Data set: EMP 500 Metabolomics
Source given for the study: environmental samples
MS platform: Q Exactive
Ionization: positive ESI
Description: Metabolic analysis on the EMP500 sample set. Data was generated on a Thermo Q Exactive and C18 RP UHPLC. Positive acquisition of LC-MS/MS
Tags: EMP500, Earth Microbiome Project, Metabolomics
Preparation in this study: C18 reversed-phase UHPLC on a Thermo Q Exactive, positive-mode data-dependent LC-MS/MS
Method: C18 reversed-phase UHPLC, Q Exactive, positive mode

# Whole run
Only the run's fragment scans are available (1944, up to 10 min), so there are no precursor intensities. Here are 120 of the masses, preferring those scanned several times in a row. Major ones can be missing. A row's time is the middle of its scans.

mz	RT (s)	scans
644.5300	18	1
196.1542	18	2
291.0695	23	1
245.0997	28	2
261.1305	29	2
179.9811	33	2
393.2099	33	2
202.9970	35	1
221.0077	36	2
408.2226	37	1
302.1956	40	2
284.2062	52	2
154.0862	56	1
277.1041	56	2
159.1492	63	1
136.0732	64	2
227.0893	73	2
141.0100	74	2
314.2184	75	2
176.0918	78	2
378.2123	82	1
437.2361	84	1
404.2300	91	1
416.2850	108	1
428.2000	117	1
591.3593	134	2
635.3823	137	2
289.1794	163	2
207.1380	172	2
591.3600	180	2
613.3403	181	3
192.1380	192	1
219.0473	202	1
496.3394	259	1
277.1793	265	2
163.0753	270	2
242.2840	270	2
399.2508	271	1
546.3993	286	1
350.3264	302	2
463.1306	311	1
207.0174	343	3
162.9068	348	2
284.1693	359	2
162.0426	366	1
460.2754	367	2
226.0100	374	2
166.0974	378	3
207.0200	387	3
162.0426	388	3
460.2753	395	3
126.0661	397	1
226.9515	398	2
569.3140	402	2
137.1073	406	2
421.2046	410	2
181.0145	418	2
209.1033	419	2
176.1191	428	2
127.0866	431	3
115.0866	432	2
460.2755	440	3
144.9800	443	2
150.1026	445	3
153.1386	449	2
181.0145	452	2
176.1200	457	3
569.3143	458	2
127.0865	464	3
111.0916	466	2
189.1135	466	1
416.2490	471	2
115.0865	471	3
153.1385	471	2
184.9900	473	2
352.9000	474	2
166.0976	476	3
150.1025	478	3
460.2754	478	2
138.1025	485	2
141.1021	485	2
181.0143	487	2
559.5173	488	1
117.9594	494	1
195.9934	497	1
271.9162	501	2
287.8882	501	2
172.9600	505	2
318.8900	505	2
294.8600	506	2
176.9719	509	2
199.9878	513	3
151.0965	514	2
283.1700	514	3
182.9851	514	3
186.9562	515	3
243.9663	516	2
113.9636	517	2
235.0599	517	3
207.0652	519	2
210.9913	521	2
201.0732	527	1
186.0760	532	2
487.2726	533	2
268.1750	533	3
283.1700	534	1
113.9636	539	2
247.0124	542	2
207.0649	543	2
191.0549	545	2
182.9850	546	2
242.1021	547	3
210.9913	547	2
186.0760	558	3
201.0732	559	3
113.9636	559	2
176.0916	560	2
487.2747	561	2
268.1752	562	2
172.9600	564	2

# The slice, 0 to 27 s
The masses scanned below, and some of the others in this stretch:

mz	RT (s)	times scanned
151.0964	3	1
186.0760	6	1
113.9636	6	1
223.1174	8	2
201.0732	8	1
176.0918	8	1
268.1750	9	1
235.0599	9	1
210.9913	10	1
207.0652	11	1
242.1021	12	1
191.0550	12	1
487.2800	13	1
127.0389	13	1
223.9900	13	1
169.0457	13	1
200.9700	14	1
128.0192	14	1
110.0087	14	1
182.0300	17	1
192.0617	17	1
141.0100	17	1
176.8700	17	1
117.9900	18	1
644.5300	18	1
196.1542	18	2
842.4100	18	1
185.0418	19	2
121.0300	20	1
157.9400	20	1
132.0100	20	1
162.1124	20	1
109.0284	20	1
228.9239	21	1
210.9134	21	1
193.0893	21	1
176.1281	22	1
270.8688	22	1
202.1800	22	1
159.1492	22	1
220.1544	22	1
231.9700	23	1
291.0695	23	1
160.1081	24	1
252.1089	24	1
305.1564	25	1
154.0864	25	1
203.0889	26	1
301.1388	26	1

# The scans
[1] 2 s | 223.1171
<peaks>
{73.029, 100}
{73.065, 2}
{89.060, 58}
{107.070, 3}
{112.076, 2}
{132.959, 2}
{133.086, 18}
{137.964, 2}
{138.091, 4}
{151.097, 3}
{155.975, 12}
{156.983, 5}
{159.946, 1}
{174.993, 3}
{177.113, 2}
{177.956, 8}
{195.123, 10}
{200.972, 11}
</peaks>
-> Tentatively 2-[2-[2-(2-hydroxyethoxy)ethoxy]ethoxy]ethyl formate, O=COCCOCCOCCOCCO or a related isomer (C9H18O6, [M+H]+). Confidence 0.52. Class: Carboxylic acids and derivatives.
Possible structures for C9H18O6 [M+H]+ (probability): 2-[2-[2-(2-hydroxyethoxy)ethoxy]ethoxy]ethyl formate, O=COCCOCCOCCOCCO (0.44); other (0.56)

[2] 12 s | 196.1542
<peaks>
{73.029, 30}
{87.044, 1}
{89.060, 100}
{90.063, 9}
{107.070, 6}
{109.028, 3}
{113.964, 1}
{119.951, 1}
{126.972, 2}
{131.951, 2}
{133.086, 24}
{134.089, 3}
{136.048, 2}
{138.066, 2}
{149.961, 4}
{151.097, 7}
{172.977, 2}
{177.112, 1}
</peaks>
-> [M+NH4]+ of C8H18O4; best candidate, uncertain: 2-[2-(2-Ethoxyethoxy)ethoxy]ethanol, CCOCCOCCOCCO. Confidence 0.66.
Possible structures for C8H18O4 [M+NH4]+ (probability): 2-[2-(2-Ethoxyethoxy)ethoxy]ethanol, CCOCCOCCOCCO (0.66); other (0.34)

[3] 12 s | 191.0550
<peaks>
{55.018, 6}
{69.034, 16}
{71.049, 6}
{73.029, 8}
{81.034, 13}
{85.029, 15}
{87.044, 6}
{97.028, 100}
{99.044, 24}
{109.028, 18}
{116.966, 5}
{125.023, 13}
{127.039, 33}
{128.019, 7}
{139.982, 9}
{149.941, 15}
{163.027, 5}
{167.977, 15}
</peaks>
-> Composition C7H11O6+; not identified further. Confidence 0.99.

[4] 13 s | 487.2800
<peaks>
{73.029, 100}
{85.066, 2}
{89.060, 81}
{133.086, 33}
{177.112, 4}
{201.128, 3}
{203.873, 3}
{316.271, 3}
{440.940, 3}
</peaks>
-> Fragments with one fitting formula: 89.060 C4H9O2+, 73.029 C3H5O2+. Possible markers: 89.060 (polyethylene glycol unit). Tentative formulas, best first: C25H44O7P+ 0.11.

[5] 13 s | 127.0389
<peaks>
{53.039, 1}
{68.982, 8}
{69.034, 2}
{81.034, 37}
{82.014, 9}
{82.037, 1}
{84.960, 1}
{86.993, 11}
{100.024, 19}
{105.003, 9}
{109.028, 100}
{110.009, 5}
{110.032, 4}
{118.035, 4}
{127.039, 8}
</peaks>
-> Neutral losses: H2O to 109.028, CH2O2 to 81.034. Composition C6H7O3+; not identified further. A better scan would help confirm this. Confidence 0.98.

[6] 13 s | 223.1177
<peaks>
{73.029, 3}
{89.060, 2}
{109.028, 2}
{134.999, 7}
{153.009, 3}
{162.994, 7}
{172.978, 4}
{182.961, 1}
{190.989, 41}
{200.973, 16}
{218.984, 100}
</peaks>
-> Composition C9H19O6+; not identified further. A better scan would help confirm this. Much of the strong signal is not assigned to this ion.

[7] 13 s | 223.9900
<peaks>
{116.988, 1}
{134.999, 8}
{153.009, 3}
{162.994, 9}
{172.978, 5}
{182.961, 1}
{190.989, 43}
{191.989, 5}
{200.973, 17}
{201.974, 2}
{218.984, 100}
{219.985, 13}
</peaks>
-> Reads as metal adduct ion. Confidence 0.58.

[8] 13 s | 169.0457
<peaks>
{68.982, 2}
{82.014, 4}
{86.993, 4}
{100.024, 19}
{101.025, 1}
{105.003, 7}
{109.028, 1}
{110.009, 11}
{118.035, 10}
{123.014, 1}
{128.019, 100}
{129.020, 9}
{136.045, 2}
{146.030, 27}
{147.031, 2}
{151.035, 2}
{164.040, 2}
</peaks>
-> Probably not a sample metabolite as such: magnesium adduct ion, MgC5H9N2O3+. Confidence 0.93.

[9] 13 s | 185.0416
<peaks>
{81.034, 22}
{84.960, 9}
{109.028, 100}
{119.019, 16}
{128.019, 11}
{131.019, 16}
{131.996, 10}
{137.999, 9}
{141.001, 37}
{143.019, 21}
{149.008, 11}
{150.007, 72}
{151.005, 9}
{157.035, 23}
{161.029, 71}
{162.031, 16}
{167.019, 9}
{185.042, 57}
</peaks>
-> Best ion formula, uncertain: C6H10NaO5+. A better scan would help confirm this.

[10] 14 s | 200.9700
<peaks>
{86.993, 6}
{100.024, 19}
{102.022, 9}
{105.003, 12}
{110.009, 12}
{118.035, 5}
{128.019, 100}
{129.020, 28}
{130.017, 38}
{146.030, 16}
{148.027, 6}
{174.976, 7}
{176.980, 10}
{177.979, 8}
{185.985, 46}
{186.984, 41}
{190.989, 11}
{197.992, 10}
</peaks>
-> Reads as inorganic or metal-containing ion. A better scan would help confirm this. Confidence 0.78.

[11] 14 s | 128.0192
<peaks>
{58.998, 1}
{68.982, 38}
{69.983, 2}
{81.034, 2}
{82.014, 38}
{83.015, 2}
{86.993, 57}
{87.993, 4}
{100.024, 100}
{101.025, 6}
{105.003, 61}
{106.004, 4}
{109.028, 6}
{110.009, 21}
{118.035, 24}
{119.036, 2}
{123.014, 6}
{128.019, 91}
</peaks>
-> Probably not a sample metabolite as such: magnesium adduct ion, MgC3H6NO3+. Confidence 0.73.

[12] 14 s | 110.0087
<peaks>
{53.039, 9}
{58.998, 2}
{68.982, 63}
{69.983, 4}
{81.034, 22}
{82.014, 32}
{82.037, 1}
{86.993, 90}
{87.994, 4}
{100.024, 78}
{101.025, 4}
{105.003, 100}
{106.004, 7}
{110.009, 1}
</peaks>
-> Probably not a sample metabolite as such: magnesium adduct ion, MgC3H4NO2+. Confidence 0.96.

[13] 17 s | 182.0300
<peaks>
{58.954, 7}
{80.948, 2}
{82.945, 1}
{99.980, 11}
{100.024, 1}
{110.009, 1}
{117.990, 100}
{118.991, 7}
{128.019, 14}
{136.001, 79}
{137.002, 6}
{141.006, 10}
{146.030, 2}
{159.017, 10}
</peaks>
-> Tentative formulas, best first: C5H12NO2S2+ 0.22.

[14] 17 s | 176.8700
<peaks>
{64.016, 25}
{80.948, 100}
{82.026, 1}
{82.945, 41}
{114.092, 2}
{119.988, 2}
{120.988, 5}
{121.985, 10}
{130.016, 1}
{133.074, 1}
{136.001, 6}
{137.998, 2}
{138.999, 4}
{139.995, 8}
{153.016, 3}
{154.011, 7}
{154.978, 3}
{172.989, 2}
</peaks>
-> Reads as inorganic or metal-containing ion. A better scan would help confirm this. Confidence 0.78.

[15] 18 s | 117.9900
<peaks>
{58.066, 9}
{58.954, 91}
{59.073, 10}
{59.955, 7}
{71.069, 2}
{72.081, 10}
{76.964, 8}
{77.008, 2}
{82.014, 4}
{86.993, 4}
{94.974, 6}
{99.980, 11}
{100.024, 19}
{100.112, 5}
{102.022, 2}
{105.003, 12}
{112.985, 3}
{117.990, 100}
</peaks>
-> Probably not a sample metabolite as such: magnesium adduct ion, MgC2H5NOCl+. Confidence 0.74.

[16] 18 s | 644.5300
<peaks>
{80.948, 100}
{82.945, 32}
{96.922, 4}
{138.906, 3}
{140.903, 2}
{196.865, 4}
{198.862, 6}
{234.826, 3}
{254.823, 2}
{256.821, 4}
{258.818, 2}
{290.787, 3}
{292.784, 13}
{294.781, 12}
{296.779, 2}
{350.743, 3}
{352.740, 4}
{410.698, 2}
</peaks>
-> Reads as inorganic or metal-containing ion. Confidence 0.80.

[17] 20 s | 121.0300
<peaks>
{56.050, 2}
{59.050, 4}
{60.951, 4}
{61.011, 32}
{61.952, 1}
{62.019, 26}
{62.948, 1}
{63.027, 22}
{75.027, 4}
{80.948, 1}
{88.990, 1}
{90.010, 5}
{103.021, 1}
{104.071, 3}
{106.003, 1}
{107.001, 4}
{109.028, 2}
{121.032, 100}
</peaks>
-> Ion C4H9O2S+, likely [M+H]+ of C4H8O2S; structure open. Confidence 0.88.

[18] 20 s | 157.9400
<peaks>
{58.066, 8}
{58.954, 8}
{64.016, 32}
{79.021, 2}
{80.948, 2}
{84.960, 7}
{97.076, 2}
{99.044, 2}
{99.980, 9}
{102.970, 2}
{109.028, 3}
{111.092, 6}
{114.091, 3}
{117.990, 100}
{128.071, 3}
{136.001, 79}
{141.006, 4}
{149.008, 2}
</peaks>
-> Unassigned.

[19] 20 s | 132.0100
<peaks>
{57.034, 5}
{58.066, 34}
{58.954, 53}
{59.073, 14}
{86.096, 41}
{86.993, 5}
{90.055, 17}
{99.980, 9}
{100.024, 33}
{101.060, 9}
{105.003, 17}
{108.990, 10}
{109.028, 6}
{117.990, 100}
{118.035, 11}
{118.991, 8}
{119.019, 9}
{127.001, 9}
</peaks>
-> Fragments with one fitting formula: 57.034 C3H5O+.

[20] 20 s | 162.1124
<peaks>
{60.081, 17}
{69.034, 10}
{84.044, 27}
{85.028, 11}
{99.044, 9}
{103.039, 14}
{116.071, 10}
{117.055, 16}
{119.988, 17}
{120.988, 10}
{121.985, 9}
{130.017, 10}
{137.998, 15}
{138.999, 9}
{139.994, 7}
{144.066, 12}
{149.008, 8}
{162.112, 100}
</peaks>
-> Neutral losses: C2H7N to 117.055, C2H6O to 116.071, C3H9N to 103.039. Best ion formula, uncertain: C7H16NO3+. Confidence 0.86.

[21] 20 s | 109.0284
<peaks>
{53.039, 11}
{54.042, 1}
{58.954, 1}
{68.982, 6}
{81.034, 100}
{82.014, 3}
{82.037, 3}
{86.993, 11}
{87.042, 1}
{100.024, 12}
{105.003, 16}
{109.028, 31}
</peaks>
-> Composition C6H5O2+; not identified further. Confidence 1.00.
Possible structures (probability): 1,4-benzoquinone, O=C1C=CC(=O)C=C1 as [M+H]+ (0.32); 1,2-Benzoquinone, O=C1C=CC=CC1=O as [M+H]+ (0.20); Pyrogallol, Oc1cccc(O)c1O as [M+H-H2O]+ (0.04); 5-Hydroxymethyl-2-furancarboxaldehyde, O=Cc1ccc(CO)o1 as [M+H-H2O]+ (0.03); other (0.41)

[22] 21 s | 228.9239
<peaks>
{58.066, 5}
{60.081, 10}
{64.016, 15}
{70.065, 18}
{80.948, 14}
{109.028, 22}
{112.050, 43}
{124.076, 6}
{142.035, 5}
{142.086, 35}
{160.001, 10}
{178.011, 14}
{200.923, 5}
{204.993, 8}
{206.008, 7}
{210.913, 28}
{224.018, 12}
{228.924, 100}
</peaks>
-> Reads as inorganic or metal-containing ion. A better scan would help confirm this. Confidence 0.78.

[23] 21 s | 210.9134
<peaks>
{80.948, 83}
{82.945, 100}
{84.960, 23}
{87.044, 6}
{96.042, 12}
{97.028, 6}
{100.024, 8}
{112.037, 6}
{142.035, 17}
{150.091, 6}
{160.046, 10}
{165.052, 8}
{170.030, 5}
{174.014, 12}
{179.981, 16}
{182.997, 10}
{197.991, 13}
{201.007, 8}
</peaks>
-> Unassigned.

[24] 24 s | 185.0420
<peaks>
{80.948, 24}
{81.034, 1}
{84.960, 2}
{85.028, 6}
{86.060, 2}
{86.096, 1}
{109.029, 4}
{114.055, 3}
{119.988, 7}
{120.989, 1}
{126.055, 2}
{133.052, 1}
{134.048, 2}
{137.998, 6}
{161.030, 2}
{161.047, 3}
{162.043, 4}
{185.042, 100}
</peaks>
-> Best ion formula, uncertain: C6H10NaO5+.

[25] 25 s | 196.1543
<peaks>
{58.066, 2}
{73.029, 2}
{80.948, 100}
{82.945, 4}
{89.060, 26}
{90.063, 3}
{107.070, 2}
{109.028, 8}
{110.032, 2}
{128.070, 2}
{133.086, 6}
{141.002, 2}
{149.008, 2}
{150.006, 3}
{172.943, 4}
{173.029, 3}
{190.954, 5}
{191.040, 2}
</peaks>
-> Composition C8H22NO4+; not identified further. A better scan would help confirm this.

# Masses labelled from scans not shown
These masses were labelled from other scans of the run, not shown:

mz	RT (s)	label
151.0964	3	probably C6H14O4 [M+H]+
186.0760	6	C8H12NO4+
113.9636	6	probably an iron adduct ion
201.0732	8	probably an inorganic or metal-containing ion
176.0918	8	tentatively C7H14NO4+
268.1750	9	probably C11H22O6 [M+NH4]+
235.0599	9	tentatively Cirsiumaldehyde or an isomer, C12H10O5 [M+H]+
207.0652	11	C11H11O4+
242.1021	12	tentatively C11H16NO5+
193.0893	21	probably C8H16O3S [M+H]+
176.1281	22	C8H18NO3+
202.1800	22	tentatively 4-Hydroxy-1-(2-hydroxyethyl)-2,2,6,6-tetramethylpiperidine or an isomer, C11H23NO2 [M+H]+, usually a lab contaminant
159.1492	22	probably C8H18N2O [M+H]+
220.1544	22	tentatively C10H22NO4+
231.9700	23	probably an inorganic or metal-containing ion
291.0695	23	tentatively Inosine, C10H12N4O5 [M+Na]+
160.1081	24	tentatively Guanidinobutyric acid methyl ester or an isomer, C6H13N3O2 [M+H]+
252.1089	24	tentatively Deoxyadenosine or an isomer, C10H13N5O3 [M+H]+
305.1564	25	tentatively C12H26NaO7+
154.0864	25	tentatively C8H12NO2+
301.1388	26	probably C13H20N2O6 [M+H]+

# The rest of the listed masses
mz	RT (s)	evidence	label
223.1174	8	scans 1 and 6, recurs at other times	tentatively 2-[2-[2-(2-hydroxyethoxy)ethoxy]ethoxy]ethyl formate or an isomer, C9H18O6 [M+H]+, usually a lab contaminant (perhaps background, or a peak's tail)
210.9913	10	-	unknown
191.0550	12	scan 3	C7H11O6+
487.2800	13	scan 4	unknown
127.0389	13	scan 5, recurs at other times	probably C6H7O3+ (perhaps background, or a peak's tail)
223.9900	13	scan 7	probably a metal adduct ion
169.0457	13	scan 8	probably a magnesium adduct ion
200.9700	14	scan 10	probably an inorganic or metal-containing ion
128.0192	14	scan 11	probably a magnesium adduct ion
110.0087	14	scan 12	probably a magnesium adduct ion
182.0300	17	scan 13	unknown
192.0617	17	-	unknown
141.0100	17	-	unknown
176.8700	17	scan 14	probably an inorganic or metal-containing ion
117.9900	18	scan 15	probably a magnesium adduct ion
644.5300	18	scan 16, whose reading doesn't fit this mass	unknown
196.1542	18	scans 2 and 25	tentatively 2-[2-(2-Ethoxyethoxy)ethoxy]ethanol, C8H18O4 [M+NH4]+, usually a lab contaminant
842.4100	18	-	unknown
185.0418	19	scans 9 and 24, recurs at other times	tentatively C6H10NaO5+ (perhaps background, or a peak's tail)
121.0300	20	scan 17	probably C4H8O2S [M+H]+
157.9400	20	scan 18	unknown
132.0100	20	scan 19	unknown
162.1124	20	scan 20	tentatively C7H16NO3+
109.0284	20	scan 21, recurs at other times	C6H5O2+ (perhaps background, or a peak's tail)
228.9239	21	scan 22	probably an inorganic or metal-containing ion
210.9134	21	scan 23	unknown
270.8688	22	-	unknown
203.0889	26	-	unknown